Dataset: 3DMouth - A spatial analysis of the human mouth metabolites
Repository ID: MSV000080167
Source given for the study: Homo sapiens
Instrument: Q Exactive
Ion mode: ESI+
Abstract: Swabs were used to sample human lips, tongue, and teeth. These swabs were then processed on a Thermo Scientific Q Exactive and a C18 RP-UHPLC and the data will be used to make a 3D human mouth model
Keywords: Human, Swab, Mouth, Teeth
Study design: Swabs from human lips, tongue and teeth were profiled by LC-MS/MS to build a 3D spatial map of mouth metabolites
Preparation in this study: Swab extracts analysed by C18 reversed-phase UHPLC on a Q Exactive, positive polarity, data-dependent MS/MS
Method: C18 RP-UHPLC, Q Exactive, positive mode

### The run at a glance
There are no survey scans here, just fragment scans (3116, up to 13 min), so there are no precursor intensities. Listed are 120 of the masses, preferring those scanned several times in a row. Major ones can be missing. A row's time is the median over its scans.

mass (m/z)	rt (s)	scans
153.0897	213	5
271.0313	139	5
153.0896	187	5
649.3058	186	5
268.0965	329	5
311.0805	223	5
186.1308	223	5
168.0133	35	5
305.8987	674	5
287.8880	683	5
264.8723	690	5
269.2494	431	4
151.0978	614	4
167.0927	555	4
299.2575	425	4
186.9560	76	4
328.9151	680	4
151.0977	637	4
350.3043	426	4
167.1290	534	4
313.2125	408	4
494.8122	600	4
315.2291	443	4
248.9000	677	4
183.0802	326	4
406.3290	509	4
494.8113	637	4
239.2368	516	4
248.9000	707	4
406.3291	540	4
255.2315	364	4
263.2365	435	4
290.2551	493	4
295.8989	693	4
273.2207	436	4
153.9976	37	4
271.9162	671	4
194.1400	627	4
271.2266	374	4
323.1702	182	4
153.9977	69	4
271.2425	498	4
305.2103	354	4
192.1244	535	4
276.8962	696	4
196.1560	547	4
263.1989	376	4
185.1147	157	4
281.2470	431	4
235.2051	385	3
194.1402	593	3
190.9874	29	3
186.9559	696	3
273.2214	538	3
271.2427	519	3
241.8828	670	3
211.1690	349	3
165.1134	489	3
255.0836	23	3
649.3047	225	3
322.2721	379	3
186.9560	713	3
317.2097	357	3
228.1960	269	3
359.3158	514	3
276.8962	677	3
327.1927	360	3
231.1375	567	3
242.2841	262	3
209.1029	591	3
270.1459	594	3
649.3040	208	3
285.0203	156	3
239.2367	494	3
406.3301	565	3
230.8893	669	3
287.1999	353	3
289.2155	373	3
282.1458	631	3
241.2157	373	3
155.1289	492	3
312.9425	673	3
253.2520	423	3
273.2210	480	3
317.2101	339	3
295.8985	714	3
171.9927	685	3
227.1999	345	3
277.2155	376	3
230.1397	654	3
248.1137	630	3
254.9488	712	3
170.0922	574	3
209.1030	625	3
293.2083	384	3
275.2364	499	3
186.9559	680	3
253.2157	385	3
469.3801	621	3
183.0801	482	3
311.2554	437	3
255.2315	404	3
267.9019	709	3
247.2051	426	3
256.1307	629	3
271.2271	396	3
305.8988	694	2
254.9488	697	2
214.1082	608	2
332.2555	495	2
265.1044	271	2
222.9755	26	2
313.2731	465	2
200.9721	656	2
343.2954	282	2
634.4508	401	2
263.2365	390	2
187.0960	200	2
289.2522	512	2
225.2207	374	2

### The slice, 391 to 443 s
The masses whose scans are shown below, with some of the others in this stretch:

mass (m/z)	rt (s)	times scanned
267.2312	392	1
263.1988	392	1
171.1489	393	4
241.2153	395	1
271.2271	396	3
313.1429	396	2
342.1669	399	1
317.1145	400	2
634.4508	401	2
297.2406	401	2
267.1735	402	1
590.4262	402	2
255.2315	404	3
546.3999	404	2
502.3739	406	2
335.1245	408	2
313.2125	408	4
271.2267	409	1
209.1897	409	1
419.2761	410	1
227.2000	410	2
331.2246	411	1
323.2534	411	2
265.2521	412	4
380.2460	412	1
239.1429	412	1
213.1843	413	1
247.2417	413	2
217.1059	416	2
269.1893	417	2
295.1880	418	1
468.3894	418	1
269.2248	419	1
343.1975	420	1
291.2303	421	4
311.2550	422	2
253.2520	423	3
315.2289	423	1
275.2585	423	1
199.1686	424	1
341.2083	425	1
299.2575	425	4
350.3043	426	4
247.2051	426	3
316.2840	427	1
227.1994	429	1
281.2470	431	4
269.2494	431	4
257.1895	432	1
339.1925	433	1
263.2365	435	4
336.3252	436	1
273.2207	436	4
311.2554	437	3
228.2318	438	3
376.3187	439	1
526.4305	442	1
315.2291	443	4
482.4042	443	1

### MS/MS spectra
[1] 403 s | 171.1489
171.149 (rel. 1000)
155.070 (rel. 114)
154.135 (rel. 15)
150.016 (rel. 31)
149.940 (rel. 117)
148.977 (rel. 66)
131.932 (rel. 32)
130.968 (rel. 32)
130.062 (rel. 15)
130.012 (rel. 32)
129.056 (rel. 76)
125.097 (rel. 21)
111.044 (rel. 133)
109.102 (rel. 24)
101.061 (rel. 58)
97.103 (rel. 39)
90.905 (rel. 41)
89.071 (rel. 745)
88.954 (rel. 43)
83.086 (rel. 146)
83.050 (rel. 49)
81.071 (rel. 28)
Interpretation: C9H19N2O+; most likely C9H18N2O as [M+H]+. No structure assigned. Confidence 0.76.
Assigned peaks: 171.149 C9H19N2O+ precursor; 97.103 C7H13+ (loss of C2H6N2O); 89.071 C3H9N2O+ (loss of C6H10); 83.086 C6H11+ (loss of C3H8N2O); 83.050 C5H7O+ (loss of C4H12N2)

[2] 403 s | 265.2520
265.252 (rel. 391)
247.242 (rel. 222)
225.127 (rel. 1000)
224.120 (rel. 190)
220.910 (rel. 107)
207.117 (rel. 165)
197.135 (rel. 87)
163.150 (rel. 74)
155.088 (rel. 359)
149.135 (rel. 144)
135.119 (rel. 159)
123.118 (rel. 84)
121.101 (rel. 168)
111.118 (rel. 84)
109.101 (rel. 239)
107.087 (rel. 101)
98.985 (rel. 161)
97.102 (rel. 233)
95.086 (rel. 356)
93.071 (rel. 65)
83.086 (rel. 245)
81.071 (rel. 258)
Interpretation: The ion is C18H33O+. This scan alone may not settle the call. Much of the strong signal is not assigned to this ion.

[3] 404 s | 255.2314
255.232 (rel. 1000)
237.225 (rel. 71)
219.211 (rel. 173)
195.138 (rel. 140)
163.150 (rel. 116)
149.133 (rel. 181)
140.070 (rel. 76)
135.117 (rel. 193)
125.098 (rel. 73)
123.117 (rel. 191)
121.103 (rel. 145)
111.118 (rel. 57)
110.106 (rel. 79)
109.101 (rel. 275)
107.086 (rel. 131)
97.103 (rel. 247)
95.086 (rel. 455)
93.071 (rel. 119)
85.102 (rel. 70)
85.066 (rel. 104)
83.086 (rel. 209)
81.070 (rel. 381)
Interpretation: The ion is C16H31O2+. Confidence 0.98. Class: Fatty Acyls. This scan alone may not settle the call.
Assigned peaks: 255.232 C16H31O2+ precursor; 135.117 C10H15+; 125.098 C8H13O+ (loss of C8H18O); 123.117 C9H15+ (loss of C7H16O2); 111.118 C8H15+ (loss of C8H16O2); 109.101 C8H13+ (loss of C8H18O2); 107.086 C8H11+; 97.103 C7H13+ (loss of C9H18O2); 95.086 C7H11+ (loss of C9H20O2); 93.071 C7H9+; 85.102 C6H13+ (loss of C10H18O2); 83.086 C6H11+ (loss of C10H20O2); 81.070 C6H9+ (loss of C10H22O2)

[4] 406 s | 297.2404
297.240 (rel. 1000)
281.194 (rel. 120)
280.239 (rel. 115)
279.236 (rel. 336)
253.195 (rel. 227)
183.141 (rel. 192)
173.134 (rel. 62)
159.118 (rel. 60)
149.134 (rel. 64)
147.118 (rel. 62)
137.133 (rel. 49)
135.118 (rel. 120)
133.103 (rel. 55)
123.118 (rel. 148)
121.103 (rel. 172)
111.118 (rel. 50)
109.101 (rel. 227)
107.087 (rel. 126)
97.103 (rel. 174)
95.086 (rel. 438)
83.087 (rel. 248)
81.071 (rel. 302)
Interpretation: Fragments with one fitting formula: 95.086 C7H11+. No formula scored well. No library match.

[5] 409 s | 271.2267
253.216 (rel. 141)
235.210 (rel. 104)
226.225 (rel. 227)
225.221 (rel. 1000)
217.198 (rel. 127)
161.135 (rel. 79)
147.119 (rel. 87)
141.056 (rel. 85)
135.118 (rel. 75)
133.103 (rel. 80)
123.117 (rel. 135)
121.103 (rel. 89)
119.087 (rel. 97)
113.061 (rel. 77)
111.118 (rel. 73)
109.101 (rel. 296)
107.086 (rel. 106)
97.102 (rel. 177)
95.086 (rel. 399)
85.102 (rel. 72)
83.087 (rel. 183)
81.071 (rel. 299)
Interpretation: The ion is C16H31O3+. This scan alone may not settle the call.

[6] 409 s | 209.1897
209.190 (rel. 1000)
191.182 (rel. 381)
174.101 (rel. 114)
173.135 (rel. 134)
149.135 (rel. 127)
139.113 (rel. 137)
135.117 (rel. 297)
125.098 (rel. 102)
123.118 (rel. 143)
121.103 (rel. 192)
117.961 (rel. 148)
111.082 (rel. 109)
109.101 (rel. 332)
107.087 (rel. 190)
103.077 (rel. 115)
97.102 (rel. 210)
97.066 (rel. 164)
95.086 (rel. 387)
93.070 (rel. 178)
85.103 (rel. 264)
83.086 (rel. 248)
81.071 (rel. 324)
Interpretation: C14H25O+; most likely C14H24O as [M+H]+. No structure assigned. This scan alone may not settle the call. Confidence 0.73.
Assigned peaks: 209.190 C14H25O+ precursor; 139.113 C9H15O+ (loss of C5H10); 135.117 C10H15+ (loss of C4H10O); 123.118 C9H15+ (loss of C5H10O); 111.082 C7H11O+ (loss of C7H14); 109.101 C8H13+ (loss of C6H12O); 107.087 C8H11+ (loss of C6H14O); 97.102 C7H13+ (loss of C7H12O); 97.066 C6H9O+ (loss of C8H16); 95.086 C7H11+ (loss of C7H14O); 93.070 C7H9+ (loss of C7H16O); 85.103 C6H13+ (loss of C8H12O); 83.086 C6H11+ (loss of C8H14O); 81.071 C6H9+ (loss of C8H16O)

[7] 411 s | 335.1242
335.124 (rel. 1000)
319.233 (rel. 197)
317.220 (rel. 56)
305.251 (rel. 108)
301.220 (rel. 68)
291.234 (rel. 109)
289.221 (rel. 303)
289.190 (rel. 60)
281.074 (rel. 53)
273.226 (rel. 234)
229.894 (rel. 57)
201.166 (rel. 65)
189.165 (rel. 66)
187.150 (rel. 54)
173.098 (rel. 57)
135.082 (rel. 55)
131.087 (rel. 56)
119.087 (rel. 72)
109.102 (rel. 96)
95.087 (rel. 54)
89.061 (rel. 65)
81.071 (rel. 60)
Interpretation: Fragments with one fitting formula: 119.087 C9H11+, 109.102 C8H13+, 95.087 C7H11+. No formula scored well. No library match.

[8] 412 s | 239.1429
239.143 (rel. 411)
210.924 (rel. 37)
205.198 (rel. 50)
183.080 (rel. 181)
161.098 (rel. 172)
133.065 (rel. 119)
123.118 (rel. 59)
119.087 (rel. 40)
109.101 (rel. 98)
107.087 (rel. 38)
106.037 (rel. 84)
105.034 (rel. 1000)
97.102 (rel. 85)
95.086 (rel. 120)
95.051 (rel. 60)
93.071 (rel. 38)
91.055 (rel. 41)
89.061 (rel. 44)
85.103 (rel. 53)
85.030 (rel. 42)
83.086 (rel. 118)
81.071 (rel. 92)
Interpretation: Tentative composition C17H19O+. The call may need more than this one scan. Confidence 0.66.
Assigned peaks: 239.143 C17H19O+ precursor; 133.065 C9H9O+ (loss of C8H10); 123.118 C9H15+ (loss of C8H4O); 109.101 C8H13+ (loss of C9H6O); 105.034 C7H5O+ (loss of C10H14); 97.102 C7H13+ (loss of C10H6O); 95.086 C7H11+ (loss of C10H8O); 95.051 C6H7O+ (loss of C11H12); 91.055 C7H7+ (loss of C10H12O); 85.103 C6H13+ (loss of C11H6O); 83.086 C6H11+ (loss of C11H8O); 81.071 C6H9+ (loss of C11H10O)

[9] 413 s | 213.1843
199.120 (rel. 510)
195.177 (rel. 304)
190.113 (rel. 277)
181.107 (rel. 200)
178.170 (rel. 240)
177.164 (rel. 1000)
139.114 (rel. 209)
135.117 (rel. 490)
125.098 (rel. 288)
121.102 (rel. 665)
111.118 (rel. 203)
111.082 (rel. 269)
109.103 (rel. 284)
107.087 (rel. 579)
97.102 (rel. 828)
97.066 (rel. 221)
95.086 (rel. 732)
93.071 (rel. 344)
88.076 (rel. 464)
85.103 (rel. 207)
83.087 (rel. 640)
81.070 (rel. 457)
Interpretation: Precursor loses 2 H2O to 177.164. Fragments with one fitting formula: 97.102 C7H13+, 95.086 C7H11+, 81.070 C6H9+. No formula scored well. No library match.

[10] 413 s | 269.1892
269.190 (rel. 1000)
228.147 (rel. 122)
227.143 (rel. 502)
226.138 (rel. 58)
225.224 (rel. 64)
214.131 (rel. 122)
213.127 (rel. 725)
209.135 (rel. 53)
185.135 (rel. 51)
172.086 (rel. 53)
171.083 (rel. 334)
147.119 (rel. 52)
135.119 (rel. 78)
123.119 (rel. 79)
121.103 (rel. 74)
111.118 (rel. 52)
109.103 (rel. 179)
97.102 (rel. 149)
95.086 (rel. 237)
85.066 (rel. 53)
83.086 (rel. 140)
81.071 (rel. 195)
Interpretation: Precursor loses C3H6 to 227.143, C4H8 to 213.127. Fragments with one fitting formula: 97.102 C7H13+, 95.086 C7H11+, 83.086 C6H11+. No formula scored well. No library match.

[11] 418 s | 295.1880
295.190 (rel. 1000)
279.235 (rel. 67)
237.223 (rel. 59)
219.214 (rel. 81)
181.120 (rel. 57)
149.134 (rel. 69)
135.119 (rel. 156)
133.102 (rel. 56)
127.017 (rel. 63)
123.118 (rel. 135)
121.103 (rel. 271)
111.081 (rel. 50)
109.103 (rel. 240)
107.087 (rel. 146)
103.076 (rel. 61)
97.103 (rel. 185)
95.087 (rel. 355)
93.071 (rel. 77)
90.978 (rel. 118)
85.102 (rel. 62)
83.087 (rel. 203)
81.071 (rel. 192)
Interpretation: The ion is C15H28NaO4+. This ion alone may not settle the call. Confidence 0.95.
Assigned peaks: 295.190 C15H28NaO4+ precursor; 181.120 C9H18NaO2+ (loss of C6H10O2); 149.134 C11H17+; 133.102 C10H13+; 123.118 C9H15+ (loss of C6H13NaO4); 121.103 C9H13+; 111.081 C7H11O+ (loss of C8H17NaO3); 109.103 C8H13+ (loss of C7H15NaO4); 107.087 C8H11+; 103.076 C5H11O2+ (loss of C10H17NaO2); 93.071 C7H9+; 85.102 C6H13+; 81.071 C6H9+

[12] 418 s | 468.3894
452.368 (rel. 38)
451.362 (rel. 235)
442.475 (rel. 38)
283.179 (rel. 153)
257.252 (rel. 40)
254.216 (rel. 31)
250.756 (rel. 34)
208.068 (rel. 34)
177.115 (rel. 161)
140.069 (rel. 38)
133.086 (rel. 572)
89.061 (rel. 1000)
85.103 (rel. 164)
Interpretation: Tentative composition C24H54NO7+. The call may need more than this one scan. Confidence 0.68.

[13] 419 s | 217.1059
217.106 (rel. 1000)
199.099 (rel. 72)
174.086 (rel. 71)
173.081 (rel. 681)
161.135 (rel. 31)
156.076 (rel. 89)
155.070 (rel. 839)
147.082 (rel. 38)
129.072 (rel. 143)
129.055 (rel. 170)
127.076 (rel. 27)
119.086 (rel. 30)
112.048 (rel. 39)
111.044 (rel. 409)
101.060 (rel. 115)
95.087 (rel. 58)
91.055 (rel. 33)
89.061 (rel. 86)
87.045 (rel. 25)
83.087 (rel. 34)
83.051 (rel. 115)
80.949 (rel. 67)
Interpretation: Fragments with one fitting formula: 129.055 C6H9O3+, 111.044 C6H7O2+, 101.060 C5H9O2+. No formula scored well. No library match.

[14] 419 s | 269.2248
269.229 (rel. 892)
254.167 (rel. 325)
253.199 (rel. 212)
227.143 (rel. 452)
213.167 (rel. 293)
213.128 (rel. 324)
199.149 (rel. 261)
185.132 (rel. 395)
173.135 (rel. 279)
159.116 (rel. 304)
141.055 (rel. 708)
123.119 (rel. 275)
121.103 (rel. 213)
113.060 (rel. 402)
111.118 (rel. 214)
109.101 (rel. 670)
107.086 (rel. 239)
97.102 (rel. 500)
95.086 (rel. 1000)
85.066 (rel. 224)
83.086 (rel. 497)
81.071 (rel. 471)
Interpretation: Tentative composition C20H29+. This ion alone may not settle the call.

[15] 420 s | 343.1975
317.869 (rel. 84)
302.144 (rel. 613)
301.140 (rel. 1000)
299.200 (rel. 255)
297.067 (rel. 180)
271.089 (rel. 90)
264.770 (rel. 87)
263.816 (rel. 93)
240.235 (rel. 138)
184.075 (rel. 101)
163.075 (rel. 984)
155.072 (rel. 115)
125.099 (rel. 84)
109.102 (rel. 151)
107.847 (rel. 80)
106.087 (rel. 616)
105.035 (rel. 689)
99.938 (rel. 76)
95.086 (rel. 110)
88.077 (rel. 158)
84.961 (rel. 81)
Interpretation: Fragments with one fitting formula: 106.087 C4H12NO2+, 95.086 C7H11+. No formula scored well. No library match.

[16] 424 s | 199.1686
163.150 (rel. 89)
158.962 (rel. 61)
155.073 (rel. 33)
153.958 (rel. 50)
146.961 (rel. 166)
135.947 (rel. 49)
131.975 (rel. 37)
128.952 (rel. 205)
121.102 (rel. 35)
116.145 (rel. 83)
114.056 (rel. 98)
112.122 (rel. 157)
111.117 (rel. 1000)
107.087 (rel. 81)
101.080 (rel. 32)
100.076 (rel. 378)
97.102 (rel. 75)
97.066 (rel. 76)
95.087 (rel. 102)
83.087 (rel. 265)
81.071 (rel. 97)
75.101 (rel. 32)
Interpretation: Tentative composition C12H23O2+. The call may need more than this one scan. Confidence 0.74.
Assigned peaks: 111.117 C8H15+ (loss of C4H8O2); 97.102 C7H13+ (loss of C5H10O2); 97.066 C6H9O+ (loss of C6H14O); 95.087 C7H11+ (loss of C5H12O2); 83.087 C6H11+ (loss of C6H12O2); 81.071 C6H9+ (loss of C6H14O2)

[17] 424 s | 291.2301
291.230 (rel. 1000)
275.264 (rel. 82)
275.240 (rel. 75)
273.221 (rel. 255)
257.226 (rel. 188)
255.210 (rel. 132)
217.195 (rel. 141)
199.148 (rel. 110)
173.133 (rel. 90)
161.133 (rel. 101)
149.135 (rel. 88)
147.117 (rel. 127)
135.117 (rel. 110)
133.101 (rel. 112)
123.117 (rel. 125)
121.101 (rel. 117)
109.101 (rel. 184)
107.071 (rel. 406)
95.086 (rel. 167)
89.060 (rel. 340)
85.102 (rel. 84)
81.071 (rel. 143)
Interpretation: Precursor loses H2O to 273.221, 2 H2O to 255.210. Fragments with one fitting formula: 173.133 C13H17+, 147.117 C11H15+, 135.117 C10H15+, 133.101 C10H13+, 123.117 C9H15+, 121.101 C9H13+, 109.101 C8H13+, 107.071 C4H11O3+, 95.086 C7H11+, 89.060 C4H9O2+, 85.102 C6H13+. Possible markers: 89.060 (polyethylene glycol unit). No formula scored well. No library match.

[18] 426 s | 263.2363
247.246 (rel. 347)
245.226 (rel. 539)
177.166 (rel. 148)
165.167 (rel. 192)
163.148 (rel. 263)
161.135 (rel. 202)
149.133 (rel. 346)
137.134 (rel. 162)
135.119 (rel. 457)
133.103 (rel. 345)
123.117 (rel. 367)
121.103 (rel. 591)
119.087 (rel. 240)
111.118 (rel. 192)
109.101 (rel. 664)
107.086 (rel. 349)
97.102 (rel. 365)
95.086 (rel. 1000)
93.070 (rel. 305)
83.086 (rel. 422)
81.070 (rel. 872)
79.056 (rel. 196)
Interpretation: Precursor loses H2O to 245.226. Formula candidates: C18H31O+, score 0.90. Under C18H31O+: fragments: 149.133 C11H17+, 123.117 C9H15+, 119.087 C9H11+, 111.118 C8H15+, 109.101 C8H13+, 107.086 C8H11+, 97.102 C7H13+, 95.086 C7H11+, 93.070 C7H9+, 83.086 C6H11+, 81.070 C6H9+, 79.056 C6H7+. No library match.

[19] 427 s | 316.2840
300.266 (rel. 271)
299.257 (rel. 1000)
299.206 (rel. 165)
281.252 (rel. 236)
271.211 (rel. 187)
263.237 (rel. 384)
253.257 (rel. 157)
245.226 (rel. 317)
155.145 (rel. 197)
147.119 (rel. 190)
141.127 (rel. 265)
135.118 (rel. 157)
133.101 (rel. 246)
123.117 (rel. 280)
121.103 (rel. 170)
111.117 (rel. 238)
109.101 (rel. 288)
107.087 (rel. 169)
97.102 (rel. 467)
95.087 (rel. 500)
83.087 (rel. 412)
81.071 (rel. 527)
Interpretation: C18H38NO3+; most likely C18H34O3 as [M+NH4]+. No structure assigned. This scan alone may not settle the call. Confidence 0.91.
Candidates for C18H34O3 [M+NH4]+, with the chance of each: 10-Oxooctadecanoic acid, CCCCCCCCC(=O)CCCCCCCCC(=O)O, p=0.24; FA 18:1+1O, CCCCCCCCC1OC1CCCCCCCC(=O)O, p=0.22; 13-oxo-octadecanoic acid, CCCCCC(=O)CCCCCCCCCCCC(=O)O, p=0.03; 8-oxo-octadecanoic acid, CCCCCCCCCCC(=O)CCCCCCC(=O)O, p=0.03; not listed, p=0.48
Assigned peaks: 141.127 C9H17O+ (loss of C9H21NO2); 135.118 C10H15+; 133.101 C10H13+; 123.117 C9H15+; 111.117 C8H15+; 109.101 C8H13+; 107.087 C8H11+; 97.102 C7H13+; 95.087 C7H11+; 83.087 C6H11+; 81.071 C6H9+

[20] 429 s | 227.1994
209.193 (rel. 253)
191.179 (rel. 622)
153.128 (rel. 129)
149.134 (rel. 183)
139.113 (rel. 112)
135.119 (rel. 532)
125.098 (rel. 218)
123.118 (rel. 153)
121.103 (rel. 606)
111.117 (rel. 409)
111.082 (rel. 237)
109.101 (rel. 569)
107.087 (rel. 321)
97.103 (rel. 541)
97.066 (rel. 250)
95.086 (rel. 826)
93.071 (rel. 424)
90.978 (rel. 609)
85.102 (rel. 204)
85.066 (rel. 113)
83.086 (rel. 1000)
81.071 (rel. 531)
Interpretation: C14H27O2+; most likely C14H26O2 as [M+H]+. No structure assigned. This scan alone may not settle the call. Confidence 0.84.
Assigned peaks: 191.179 C14H23+ (loss of 2 H2O); 153.128 C10H17O+ (loss of C4H10O); 139.113 C9H15O+ (loss of C5H12O); 123.118 C9H15+ (loss of C5H12O2); 111.117 C8H15+ (loss of C6H12O2); 109.101 C8H13+ (loss of C6H14O2); 97.066 C6H9O+ (loss of C8H18O); 95.086 C7H11+ (loss of C7H16O2); 93.071 C7H9+; 85.102 C6H13+ (loss of C8H14O2); 85.066 C5H9O+ (loss of C9H18O); 83.086 C6H11+ (loss of C8H16O2); 81.071 C6H9+ (loss of C8H18O2)

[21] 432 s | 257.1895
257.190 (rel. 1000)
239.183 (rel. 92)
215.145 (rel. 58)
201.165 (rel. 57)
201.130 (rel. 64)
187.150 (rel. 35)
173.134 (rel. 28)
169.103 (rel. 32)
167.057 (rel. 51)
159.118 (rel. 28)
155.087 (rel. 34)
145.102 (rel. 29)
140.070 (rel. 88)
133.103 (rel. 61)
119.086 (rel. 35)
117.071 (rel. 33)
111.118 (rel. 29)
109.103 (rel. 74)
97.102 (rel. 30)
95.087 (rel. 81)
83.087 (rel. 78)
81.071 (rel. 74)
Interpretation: Precursor loses C3H6 to 215.145. Fragments with one fitting formula: 159.118 C12H15+, 145.102 C11H13+, 119.086 C9H11+. No formula scored well. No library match.

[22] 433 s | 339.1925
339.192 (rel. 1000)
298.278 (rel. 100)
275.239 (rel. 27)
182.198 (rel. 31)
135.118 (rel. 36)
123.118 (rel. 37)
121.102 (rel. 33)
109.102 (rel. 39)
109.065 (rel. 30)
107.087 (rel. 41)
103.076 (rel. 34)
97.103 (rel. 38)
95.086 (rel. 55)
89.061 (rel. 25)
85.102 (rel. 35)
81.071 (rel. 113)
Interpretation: Fragments with one fitting formula: 121.102 C9H13+, 103.076 C5H11O2+, 95.086 C7H11+, 85.102 C6H13+. No formula scored well. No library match.

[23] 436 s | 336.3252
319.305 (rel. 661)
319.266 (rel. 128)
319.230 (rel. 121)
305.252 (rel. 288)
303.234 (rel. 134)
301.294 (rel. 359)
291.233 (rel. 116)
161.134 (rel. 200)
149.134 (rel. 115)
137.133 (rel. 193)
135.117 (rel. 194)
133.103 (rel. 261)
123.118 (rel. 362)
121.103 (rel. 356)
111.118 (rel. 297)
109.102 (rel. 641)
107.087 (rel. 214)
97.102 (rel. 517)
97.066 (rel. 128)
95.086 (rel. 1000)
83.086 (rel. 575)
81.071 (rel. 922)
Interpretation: Tentative composition C22H42NO+. This scan alone may not settle the call. Confidence 0.78.
Assigned peaks: 161.134 C12H17+; 149.134 C11H17+ (loss of C11H25NO); 137.133 C10H17+ (loss of C12H25NO); 135.117 C10H15+; 133.103 C10H13+; 109.102 C8H13+; 107.087 C8H11+; 97.102 C7H13+; 97.066 C6H9O+; 95.086 C7H11+; 83.086 C6H11+; 81.071 C6H9+

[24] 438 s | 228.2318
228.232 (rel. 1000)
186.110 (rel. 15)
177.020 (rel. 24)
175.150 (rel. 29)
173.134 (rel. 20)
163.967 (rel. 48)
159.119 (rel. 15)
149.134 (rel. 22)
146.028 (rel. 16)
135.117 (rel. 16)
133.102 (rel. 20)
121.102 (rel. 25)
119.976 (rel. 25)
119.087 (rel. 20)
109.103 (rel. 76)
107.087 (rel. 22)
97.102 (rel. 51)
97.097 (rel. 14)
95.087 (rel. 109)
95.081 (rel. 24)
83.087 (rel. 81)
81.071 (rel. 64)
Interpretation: C14H30NO+; most likely C14H29NO as [M+H]+. No structure assigned. This scan alone may not settle the call. Confidence 0.88.
Candidates for C14H29NO [M+H]+, with the chance of each: Tetradecanamide, CCCCCCCCCCCCCC(N)=O, p=0.14; NN-Dimethyllauramide, CCCCCCCCCCCC(=O)N(C)C, p=0.03; not listed, p=0.83
Assigned peaks: 228.232 C14H30NO+ precursor; 121.102 C9H13+; 109.103 C8H13+; 107.087 C8H11+; 97.102 C7H13+ (loss of C7H17NO); 95.087 C7H11+; 83.087 C6H11+ (loss of C8H19NO); 81.071 C6H9+

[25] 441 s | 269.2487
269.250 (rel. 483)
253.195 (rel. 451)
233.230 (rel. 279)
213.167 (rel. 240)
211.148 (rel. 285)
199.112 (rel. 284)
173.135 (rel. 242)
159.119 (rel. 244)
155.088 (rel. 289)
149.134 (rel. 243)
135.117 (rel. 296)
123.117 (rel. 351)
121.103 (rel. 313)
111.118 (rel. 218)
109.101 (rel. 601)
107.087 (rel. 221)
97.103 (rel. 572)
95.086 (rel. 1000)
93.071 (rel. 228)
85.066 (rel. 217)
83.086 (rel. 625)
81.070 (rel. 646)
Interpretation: Fragments with one fitting formula: 123.117 C9H15+, 109.101 C8H13+, 95.086 C7H11+, 83.086 C6H11+, 81.070 C6H9+. No formula scored well. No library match.

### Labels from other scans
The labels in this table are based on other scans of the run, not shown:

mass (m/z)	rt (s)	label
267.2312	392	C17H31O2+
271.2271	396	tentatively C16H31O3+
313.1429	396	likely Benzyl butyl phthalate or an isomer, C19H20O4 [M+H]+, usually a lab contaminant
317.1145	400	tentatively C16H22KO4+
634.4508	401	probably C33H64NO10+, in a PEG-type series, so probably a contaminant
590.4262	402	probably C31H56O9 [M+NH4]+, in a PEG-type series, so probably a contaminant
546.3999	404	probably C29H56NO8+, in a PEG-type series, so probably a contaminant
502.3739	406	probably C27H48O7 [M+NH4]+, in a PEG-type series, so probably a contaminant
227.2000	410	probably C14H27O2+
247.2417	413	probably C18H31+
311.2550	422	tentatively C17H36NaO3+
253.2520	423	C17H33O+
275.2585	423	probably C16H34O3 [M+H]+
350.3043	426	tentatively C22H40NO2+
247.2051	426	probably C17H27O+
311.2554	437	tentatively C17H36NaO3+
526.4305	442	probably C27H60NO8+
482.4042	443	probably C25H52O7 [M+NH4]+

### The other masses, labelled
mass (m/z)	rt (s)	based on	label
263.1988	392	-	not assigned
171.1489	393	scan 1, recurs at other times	probably C9H18N2O [M+H]+ (perhaps background, or a peak's tail)
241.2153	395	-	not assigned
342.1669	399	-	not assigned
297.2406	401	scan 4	not assigned
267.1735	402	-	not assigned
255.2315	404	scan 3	probably C16H31O2+
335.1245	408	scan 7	not assigned
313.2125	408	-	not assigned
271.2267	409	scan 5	probably C16H31O3+
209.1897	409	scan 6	probably C14H24O [M+H]+
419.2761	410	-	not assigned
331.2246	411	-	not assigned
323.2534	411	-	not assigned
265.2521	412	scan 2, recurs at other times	probably C18H33O+ (the spectrum may be mixed) (perhaps background, or a peak's tail)
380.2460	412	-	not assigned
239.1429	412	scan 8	tentatively C17H19O+
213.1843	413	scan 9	not assigned
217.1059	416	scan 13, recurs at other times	not assigned (perhaps background, or a peak's tail)
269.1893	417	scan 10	not assigned
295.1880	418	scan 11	probably C15H28NaO4+
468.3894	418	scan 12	tentatively C24H54NO7+
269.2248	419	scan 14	tentatively C20H29+
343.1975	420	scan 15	not assigned
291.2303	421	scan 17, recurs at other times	not assigned (perhaps background, or a peak's tail)
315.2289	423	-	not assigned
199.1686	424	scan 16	tentatively C12H23O2+
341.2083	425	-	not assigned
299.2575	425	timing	probably [M+H]+ of the molecule that gives 316.2840 (C18H34O3)
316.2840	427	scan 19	probably C18H34O3 [M+NH4]+
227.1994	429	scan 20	probably C14H26O2 [M+H]+
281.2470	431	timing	probably [M+H-H2O]+ of the molecule that gives 316.2840 (C18H34O3)
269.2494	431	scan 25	not assigned
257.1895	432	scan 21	not assigned
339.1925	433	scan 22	not assigned
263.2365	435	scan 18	not assigned
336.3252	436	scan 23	tentatively C22H42NO+
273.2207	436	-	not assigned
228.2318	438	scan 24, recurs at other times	probably C14H29NO [M+H]+ (perhaps background, or a peak's tail)
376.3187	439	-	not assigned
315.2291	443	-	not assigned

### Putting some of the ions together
- At 427 s, 3 masses probably come from one molecule, C18H34O3: 316.2840 [M+NH4]+, 299.2575 [M+H]+ and 281.2470 [M+H-H2O]+.